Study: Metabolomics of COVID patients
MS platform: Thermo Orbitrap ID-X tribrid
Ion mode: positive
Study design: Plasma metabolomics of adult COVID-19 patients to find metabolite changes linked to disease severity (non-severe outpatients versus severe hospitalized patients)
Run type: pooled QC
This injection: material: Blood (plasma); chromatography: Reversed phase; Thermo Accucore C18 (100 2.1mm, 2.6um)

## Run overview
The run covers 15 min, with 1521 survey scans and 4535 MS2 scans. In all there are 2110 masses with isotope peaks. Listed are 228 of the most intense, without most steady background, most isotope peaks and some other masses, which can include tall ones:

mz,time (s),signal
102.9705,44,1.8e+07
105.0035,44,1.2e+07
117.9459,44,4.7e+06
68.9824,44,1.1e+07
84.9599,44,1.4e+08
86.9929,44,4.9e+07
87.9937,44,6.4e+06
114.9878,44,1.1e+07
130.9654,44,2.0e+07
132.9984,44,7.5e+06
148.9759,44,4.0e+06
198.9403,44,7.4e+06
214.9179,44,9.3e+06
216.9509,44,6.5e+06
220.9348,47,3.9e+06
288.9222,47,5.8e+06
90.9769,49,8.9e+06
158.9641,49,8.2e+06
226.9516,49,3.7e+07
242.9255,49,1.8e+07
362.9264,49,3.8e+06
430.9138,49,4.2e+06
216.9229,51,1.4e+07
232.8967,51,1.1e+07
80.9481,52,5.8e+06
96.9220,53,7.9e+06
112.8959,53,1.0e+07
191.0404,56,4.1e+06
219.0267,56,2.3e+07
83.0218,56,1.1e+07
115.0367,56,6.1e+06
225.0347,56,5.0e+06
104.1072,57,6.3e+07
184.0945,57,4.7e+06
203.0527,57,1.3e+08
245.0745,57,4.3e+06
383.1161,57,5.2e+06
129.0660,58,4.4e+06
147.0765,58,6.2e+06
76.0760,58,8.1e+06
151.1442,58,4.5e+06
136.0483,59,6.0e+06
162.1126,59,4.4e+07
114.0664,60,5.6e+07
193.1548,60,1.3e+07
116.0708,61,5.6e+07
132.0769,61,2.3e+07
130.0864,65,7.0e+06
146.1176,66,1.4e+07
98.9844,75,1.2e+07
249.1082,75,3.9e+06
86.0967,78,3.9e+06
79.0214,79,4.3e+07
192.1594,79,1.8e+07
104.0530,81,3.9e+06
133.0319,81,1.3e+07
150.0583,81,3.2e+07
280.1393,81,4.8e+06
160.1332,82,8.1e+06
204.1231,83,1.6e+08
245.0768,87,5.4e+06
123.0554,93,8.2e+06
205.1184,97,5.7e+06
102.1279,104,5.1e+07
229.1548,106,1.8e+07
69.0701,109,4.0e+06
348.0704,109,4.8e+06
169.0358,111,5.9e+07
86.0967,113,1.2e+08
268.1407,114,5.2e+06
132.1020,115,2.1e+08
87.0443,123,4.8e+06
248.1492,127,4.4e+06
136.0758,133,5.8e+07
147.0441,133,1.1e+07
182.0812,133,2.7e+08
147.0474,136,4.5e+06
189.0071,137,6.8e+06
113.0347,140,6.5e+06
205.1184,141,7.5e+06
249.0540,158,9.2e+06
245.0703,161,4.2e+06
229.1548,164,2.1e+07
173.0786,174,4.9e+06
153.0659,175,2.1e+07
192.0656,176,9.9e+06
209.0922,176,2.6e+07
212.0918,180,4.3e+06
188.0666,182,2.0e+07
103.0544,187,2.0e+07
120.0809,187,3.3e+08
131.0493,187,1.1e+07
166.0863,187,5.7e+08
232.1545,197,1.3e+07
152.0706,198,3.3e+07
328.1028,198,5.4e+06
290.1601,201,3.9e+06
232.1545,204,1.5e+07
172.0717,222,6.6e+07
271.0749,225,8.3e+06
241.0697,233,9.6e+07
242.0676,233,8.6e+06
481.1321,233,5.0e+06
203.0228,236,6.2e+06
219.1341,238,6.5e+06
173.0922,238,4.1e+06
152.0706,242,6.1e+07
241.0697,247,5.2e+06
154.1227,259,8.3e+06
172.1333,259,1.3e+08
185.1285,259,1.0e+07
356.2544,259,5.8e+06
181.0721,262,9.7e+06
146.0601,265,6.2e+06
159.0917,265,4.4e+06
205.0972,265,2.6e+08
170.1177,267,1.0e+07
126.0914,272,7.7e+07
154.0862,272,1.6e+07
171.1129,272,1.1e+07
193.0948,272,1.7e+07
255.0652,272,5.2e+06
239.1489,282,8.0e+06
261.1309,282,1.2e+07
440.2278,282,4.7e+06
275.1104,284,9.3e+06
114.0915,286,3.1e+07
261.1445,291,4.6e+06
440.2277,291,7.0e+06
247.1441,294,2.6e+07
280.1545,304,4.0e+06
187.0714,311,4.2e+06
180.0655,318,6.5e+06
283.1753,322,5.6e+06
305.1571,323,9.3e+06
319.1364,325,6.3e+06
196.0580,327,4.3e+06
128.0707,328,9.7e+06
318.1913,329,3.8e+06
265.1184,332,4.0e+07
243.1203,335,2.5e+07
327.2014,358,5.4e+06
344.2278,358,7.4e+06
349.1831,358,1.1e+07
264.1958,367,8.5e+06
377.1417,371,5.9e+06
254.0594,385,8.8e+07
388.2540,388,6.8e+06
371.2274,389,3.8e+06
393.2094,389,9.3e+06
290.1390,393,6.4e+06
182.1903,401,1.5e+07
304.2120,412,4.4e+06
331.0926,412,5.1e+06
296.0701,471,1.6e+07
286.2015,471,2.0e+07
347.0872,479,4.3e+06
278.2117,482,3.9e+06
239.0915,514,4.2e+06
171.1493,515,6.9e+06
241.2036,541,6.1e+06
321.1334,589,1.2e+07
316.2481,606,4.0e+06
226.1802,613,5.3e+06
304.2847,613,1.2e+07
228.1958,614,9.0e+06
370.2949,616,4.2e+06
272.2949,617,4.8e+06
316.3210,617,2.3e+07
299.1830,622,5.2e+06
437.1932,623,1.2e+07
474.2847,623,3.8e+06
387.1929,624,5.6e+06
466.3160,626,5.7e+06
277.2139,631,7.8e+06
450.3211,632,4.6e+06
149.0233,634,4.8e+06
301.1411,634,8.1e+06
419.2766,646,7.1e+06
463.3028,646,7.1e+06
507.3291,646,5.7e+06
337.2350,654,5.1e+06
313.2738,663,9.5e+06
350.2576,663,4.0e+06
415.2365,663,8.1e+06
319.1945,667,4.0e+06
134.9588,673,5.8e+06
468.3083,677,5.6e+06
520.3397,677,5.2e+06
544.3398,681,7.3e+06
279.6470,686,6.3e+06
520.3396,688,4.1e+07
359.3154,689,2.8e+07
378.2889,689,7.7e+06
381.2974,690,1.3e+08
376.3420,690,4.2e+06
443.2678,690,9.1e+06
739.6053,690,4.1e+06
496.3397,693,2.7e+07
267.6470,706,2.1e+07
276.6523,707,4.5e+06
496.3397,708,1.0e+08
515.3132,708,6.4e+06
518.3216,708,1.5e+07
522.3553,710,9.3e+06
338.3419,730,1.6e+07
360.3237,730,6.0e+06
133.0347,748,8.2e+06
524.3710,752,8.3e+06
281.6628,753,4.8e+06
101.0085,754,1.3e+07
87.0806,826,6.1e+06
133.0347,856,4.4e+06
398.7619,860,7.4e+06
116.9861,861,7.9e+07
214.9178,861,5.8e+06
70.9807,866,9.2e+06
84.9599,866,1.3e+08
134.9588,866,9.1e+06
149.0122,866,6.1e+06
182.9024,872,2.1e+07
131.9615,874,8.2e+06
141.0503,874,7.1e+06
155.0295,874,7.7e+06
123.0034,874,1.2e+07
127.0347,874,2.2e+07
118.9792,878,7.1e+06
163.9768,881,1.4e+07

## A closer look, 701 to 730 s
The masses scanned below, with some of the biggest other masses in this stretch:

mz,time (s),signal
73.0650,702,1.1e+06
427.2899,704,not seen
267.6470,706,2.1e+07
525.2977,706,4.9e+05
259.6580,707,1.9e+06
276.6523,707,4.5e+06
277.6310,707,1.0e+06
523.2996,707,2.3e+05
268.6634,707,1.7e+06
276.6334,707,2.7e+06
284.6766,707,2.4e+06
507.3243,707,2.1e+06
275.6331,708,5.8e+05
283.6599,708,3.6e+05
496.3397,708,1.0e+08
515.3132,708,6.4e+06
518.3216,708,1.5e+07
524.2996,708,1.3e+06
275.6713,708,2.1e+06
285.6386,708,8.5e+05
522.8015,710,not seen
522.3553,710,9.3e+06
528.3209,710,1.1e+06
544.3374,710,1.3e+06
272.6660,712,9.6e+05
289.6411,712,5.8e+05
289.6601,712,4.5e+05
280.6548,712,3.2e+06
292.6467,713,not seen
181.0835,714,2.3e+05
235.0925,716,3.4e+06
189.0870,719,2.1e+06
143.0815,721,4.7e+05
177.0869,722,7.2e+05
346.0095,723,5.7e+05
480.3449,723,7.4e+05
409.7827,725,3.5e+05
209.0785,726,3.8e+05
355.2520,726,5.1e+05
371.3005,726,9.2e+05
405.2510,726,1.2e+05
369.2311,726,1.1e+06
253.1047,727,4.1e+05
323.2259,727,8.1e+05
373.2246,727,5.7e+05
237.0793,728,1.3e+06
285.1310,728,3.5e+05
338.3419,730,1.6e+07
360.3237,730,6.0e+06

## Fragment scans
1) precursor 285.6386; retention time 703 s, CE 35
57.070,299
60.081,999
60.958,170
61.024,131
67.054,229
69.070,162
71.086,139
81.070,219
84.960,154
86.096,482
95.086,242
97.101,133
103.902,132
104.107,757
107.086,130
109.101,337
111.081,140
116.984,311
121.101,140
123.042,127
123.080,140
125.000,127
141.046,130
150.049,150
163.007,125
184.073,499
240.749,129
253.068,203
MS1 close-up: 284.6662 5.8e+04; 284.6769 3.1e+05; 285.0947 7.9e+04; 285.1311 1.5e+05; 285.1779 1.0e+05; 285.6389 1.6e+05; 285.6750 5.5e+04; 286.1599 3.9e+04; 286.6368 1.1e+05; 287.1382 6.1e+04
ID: Low-mass fragments fit 81.070 C6H9+, 71.086 C5H11+, 69.070 C5H9+, 67.054 C5H7+, 60.081 C3H10N+, 57.070 C4H9+. Formula: undetermined. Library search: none. The spectrum may be mixed.

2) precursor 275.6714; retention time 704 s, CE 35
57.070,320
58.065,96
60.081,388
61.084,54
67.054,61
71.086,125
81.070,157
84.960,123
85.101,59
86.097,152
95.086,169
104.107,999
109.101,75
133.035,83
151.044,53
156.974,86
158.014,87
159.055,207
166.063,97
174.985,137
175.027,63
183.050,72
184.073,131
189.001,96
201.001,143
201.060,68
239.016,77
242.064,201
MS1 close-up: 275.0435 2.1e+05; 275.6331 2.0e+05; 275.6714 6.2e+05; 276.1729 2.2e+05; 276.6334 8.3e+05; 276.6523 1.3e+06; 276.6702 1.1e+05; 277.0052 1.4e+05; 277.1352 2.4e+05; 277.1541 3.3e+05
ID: Reads as multiply charged ion. This ion alone may not settle the call. The spectrum may be mixed.

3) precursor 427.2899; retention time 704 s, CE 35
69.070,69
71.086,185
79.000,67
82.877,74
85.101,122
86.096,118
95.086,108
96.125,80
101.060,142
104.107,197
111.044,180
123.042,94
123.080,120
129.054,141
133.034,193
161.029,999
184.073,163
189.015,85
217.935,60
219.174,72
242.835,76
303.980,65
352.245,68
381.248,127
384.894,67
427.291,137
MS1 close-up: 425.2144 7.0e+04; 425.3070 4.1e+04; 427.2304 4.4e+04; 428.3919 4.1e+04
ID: Mass differences fit C2H6O to 381.248. Low-mass fragments fit 129.054 C6H9O3+, 123.080 C8H11O+, 111.044 C6H7O2+, 104.107 C5H14NO+, 101.060 C5H9O2+, 95.086 C7H11+, 86.096 C5H12N+, 85.101 C6H13+, 71.086 C5H11+, 69.070 C5H9+. Commonly read as 104.107 (choline), though other structures fit. Formula: undetermined. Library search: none.

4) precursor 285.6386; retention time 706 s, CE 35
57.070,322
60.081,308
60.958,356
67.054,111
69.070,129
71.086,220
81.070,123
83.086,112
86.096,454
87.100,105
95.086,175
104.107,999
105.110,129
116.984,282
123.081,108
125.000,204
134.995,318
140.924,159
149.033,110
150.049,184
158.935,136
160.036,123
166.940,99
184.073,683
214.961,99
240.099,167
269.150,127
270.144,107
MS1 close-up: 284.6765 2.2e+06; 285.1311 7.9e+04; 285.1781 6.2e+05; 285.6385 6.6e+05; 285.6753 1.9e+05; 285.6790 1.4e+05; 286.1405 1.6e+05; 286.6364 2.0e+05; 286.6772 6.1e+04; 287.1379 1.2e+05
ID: Low-mass fragments fit 83.086 C6H11+, 81.070 C6H9+, 71.086 C5H11+, 69.070 C5H9+, 67.054 C5H7+, 60.081 C3H10N+, 57.070 C4H9+. Formula: undetermined. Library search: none. The spectrum may be mixed.

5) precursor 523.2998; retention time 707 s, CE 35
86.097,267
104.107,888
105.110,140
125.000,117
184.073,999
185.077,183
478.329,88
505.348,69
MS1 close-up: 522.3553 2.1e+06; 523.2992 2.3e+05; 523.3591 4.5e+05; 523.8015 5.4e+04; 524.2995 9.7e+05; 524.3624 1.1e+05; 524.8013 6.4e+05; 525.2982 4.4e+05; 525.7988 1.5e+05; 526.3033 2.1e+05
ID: Low-mass fragments fit 104.107 C5H14NO+, 86.097 C5H12N+. Commonly read as 104.107 (choline), though other structures fit. Formula: undetermined. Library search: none. The spectrum may be mixed.

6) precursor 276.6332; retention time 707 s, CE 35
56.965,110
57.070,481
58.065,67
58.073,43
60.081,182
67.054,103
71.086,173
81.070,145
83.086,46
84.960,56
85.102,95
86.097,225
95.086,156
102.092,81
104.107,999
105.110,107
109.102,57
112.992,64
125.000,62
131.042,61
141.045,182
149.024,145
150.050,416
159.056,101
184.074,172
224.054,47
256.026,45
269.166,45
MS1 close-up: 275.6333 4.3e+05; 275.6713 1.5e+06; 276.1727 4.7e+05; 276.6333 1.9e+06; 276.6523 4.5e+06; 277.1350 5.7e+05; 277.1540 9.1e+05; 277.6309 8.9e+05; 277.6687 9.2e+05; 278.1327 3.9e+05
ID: Reads as multiply charged ion. This ion alone may not settle the call. The spectrum may be mixed.

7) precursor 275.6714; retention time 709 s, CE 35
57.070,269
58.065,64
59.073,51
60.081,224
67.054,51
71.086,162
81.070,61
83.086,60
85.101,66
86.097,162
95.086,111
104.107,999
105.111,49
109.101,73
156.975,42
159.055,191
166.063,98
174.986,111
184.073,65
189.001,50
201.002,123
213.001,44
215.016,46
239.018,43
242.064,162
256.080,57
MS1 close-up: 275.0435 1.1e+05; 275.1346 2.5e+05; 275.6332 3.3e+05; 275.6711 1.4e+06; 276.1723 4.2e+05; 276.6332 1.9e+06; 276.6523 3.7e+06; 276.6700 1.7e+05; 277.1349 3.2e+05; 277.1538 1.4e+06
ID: Reads as multiply charged ion. This ion alone may not settle the call.

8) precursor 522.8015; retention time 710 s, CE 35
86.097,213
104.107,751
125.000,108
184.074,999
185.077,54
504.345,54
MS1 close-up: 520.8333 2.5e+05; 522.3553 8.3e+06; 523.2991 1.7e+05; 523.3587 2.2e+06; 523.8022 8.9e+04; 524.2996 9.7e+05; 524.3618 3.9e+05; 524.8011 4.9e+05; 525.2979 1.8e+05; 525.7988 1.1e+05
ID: Low-mass fragments fit 104.107 C5H14NO+, 86.097 C5H12N+. Commonly read as 104.107 (choline), though other structures fit. Formula: undetermined. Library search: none.

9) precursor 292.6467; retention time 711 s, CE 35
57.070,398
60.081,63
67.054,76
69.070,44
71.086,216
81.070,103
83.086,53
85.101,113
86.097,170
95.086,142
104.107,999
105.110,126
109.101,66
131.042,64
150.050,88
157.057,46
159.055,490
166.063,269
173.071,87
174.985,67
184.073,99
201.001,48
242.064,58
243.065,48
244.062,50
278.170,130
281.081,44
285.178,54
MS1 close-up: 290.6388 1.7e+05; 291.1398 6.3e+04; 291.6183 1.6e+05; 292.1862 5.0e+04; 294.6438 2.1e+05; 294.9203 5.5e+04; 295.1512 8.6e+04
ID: Low-mass fragments fit 86.097 C5H12N+, 85.101 C6H13+, 83.086 C6H11+, 81.070 C6H9+, 71.086 C5H11+, 67.054 C5H7+, 60.081 C3H10N+, 57.070 C4H9+. Formula: undetermined. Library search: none.

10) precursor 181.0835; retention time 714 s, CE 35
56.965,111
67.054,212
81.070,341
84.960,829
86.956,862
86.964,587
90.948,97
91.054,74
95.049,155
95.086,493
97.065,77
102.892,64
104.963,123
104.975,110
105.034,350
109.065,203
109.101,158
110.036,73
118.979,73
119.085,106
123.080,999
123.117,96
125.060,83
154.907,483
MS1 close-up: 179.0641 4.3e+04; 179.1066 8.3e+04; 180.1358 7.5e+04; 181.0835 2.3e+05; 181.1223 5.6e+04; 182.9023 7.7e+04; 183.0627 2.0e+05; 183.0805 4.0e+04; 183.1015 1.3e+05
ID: Low-mass fragments fit 125.060 C7H9O2+, 109.101 C8H13+, 109.065 C7H9O+, 97.065 C6H9O+, 95.086 C7H11+, 81.070 C6H9+, 67.054 C5H7+. Formula: undetermined. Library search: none.

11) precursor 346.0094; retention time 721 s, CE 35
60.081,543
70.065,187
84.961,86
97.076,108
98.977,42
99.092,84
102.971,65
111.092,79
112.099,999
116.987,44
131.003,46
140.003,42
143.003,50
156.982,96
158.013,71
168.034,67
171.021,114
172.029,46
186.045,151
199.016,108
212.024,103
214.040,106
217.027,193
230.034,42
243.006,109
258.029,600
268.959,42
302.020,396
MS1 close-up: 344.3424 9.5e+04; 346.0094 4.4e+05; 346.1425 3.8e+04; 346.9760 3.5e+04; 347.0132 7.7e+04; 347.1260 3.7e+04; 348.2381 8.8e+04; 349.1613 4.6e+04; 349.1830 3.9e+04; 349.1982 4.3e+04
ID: Likely iron adduct ion: FeC10H14N2O8+.

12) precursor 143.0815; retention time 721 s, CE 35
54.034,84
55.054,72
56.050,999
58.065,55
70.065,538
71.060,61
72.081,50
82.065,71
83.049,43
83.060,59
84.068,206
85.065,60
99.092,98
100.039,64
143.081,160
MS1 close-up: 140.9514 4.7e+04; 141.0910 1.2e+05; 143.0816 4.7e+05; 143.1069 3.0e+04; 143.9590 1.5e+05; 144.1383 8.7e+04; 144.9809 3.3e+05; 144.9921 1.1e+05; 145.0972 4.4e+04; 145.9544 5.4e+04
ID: Tentatively 1,5,6,7,8,8a-hexahydro-[1,3]oxazolo[3,4-a]pyrazin-3-one, O=C1OCC2CNCCN12 or a related isomer (C6H10N2O2, [M+H]+).
Ranked candidates for C6H10N2O2 [M+H]+:
- 1,5,6,7,8,8a-hexahydro-[1,3]oxazolo[3,4-a]pyrazin-3-one, O=C1OCC2CNCCN12 0.38
- not listed 0.62
Peak formulas, by exact mass:
- 143.081 = C6H11N2O2+ (precursor)
- 100.039 = C4H6NO2+ loss of C2H5N
- 99.092 = C5H11N2+ loss of CO2
- 85.065 = C5H9O+ loss of CH2N2O
- 83.060 = C4H7N2+ loss of C2H4O2
- 83.049 = C5H7O+ loss of CH4N2O
- 82.065 = C5H8N+ loss of CH3NO2
- 72.081 = C4H10N+ loss of C2HNO2
- 71.060 = C3H7N2+ loss of C3H4O2
- 70.065 = C4H8N+ loss of C2H3NO2
- 58.065 = C3H8N+ loss of C3H3NO2
- 56.050 = C3H6N+ loss of C3H5NO2
- 55.054 = C4H7+ loss of C2H4N2O2
- 54.034 = C3H4N+ loss of C3H7NO2

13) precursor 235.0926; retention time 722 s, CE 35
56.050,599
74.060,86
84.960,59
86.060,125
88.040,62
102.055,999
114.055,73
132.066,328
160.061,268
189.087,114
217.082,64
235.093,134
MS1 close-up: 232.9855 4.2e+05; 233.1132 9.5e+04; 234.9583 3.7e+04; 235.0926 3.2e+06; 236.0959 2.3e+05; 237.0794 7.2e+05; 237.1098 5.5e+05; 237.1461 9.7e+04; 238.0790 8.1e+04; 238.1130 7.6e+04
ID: [M+H]+ of C8H14N2O6, probably Ethylenediaminetriacetic acid, O=C(O)CNCCN(CC(=O)O)CC(=O)O. Class: Carboxylic acids and derivatives.
Ranked candidates for C8H14N2O6 [M+H]+:
- Ethylenediaminetriacetic acid, O=C(O)CNCCN(CC(=O)O)CC(=O)O 0.71
- not listed 0.29
Peak formulas, by exact mass:
- 235.093 = C8H15N2O6+ (precursor)
- 217.082 = C8H13N2O5+ loss of H2O
- 189.087 = C7H13N2O4+ loss of CH2O2
- 160.061 = C6H10NO4+ (*CCN(CC(=O)O)CC(=O)O)
- 132.066 = C5H10NO3+ loss of C3H5NO3
- 114.055 = C5H8NO2+ loss of C3H7NO4
- 102.055 = C4H8NO2+ (*CCNCC(=O)O)
- 88.040 = C3H6NO2+ loss of C5H9NO4
- 86.060 = C4H8NO+ loss of C4H7NO5
- 74.060 = C3H8NO+ loss of C5H7NO5
- 56.050 = C3H6N+ loss of C5H9NO6

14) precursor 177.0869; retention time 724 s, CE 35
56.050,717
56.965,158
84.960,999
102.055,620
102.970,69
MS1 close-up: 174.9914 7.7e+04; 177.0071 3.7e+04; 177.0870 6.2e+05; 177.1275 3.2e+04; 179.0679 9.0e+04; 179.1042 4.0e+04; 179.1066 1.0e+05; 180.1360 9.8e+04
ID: Ion formula C6H13N2O4+; adduct and structure open.
Peak formulas, by exact mass:
- 102.055 = C4H8NO2+ loss of C2H5NO2
- 56.050 = C3H6N+ loss of C3H7NO4

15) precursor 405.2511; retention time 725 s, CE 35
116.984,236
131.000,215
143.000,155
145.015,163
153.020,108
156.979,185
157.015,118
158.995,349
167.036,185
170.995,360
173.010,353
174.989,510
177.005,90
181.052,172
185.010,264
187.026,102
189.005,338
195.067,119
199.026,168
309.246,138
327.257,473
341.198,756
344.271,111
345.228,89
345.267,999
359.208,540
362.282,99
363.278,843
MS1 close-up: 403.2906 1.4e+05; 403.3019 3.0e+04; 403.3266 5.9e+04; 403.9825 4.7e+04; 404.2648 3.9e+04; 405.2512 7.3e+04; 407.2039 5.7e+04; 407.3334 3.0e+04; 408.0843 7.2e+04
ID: Likely calcium adduct ion: CaC17H39N3O5+.

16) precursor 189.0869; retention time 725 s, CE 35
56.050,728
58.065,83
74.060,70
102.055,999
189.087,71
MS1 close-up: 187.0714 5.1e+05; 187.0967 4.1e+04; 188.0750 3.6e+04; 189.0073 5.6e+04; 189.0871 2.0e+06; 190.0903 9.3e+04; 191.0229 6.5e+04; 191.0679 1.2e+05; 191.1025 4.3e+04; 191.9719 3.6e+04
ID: [M+H]+ of C7H12N2O4; best candidate, uncertain: 2-[3-(carboxymethyl)imidazolidin-1-yl]acetic acid, O=C(O)CN1CCN(CC(=O)O)C1. Class: Carboxylic acids and derivatives.
Ranked candidates for C7H12N2O4 [M+H]+:
- 2-[3-(carboxymethyl)imidazolidin-1-yl]acetic acid, O=C(O)CN1CCN(CC(=O)O)C1 0.62
- not listed 0.38
Peak formulas, by exact mass:
- 189.087 = C7H13N2O4+ (precursor)
- 102.055 = C4H8NO2+ loss of C3H5NO2
- 74.060 = C3H8NO+ loss of C4H5NO3
- 58.065 = C3H8N+ loss of C4H5NO4
- 56.050 = C3H6N+ loss of C4H7NO4

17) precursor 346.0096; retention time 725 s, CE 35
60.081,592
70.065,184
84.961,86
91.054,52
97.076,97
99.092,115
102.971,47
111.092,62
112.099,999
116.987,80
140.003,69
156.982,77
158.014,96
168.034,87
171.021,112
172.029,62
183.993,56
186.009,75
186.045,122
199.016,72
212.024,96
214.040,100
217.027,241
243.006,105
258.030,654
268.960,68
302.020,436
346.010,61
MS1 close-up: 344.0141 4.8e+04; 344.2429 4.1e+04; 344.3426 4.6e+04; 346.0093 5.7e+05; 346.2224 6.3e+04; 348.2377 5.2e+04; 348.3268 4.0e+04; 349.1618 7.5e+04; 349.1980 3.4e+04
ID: Likely iron adduct ion: FeC10H14N2O8+.

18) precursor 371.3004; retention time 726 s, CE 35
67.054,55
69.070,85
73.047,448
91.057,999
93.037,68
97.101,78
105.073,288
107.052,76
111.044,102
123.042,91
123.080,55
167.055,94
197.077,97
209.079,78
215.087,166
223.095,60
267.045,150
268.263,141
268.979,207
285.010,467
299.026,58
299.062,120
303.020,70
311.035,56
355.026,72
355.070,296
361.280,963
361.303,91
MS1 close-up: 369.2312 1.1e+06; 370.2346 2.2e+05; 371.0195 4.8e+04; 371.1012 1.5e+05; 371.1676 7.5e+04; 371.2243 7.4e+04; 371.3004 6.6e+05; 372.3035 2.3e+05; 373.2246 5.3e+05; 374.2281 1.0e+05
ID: Low-mass fragments fit 123.080 C8H11O+, 111.044 C6H7O2+, 97.101 C7H13+, 69.070 C5H9+, 67.054 C5H7+. Formula: undetermined. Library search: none.

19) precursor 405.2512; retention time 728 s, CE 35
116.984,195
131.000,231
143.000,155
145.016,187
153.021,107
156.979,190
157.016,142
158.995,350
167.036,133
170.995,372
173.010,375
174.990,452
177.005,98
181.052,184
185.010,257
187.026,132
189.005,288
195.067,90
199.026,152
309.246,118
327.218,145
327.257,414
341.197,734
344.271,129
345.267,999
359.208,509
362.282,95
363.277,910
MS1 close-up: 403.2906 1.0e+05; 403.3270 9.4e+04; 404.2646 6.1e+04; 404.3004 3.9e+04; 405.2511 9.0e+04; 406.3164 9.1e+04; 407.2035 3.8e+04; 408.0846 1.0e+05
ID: Likely calcium adduct ion: CaC17H39N3O5+.

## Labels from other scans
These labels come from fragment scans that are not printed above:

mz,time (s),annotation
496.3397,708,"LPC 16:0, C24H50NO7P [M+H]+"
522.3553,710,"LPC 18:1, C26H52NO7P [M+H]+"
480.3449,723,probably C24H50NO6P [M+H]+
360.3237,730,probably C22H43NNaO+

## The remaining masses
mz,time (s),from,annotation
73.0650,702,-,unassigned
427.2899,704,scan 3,unassigned
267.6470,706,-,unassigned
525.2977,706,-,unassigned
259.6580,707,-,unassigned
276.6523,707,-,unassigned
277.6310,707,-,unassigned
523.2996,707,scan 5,unassigned
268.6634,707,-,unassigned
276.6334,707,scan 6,probably a multiply charged ion
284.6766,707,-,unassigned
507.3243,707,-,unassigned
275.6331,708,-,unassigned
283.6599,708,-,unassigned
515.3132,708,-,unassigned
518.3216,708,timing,probably [M+Na]+ of the molecule that gives 496.3397 (LPC 16:0)
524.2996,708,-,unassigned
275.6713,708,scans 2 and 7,probably a multiply charged ion
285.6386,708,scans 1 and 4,unassigned
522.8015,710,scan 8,unassigned
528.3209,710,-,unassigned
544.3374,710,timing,probably [M+Na]+ of the molecule that gives 522.3553 (LPC 18:1)
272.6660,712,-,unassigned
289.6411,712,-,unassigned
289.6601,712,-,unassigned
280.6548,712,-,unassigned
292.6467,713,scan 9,unassigned
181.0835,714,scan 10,unassigned
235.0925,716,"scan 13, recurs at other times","likely Ethylenediaminetriacetic acid, C8H14N2O6 [M+H]+ (perhaps background, or a peak's tail)"
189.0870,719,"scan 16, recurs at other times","tentatively 2-[3-(carboxymethyl)imidazolidin-1-yl]acetic acid, C7H12N2O4 [M+H]+ (perhaps background, or a peak's tail)"
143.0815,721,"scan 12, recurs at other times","tentatively 1,5,6,7,8,8a-hexahydro-[1,3]oxazolo[3,4-a]pyrazin-3-one or an isomer, C6H10N2O2 [M+H]+ (perhaps background, or a peak's tail)"
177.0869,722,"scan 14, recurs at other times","C6H13N2O4+ (perhaps background, or a peak's tail)"
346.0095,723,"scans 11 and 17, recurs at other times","probably an iron adduct ion (perhaps background, or a peak's tail)"
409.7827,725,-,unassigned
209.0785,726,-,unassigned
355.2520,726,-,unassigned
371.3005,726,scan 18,unassigned
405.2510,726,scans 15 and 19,probably a calcium adduct ion
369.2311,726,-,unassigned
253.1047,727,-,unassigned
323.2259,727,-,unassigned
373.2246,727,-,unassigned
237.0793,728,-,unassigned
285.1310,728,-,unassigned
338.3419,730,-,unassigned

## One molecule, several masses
- At 708 s, 2 masses probably come from one molecule, LPC 16:0 (C24H50NO7P): 496.3397 [M+H]+ and 518.3216 [M+Na]+.
- At 710 s, 2 masses probably come from one molecule, LPC 18:1 (C26H52NO7P): 522.3553 [M+H]+ and 544.3374 [M+Na]+.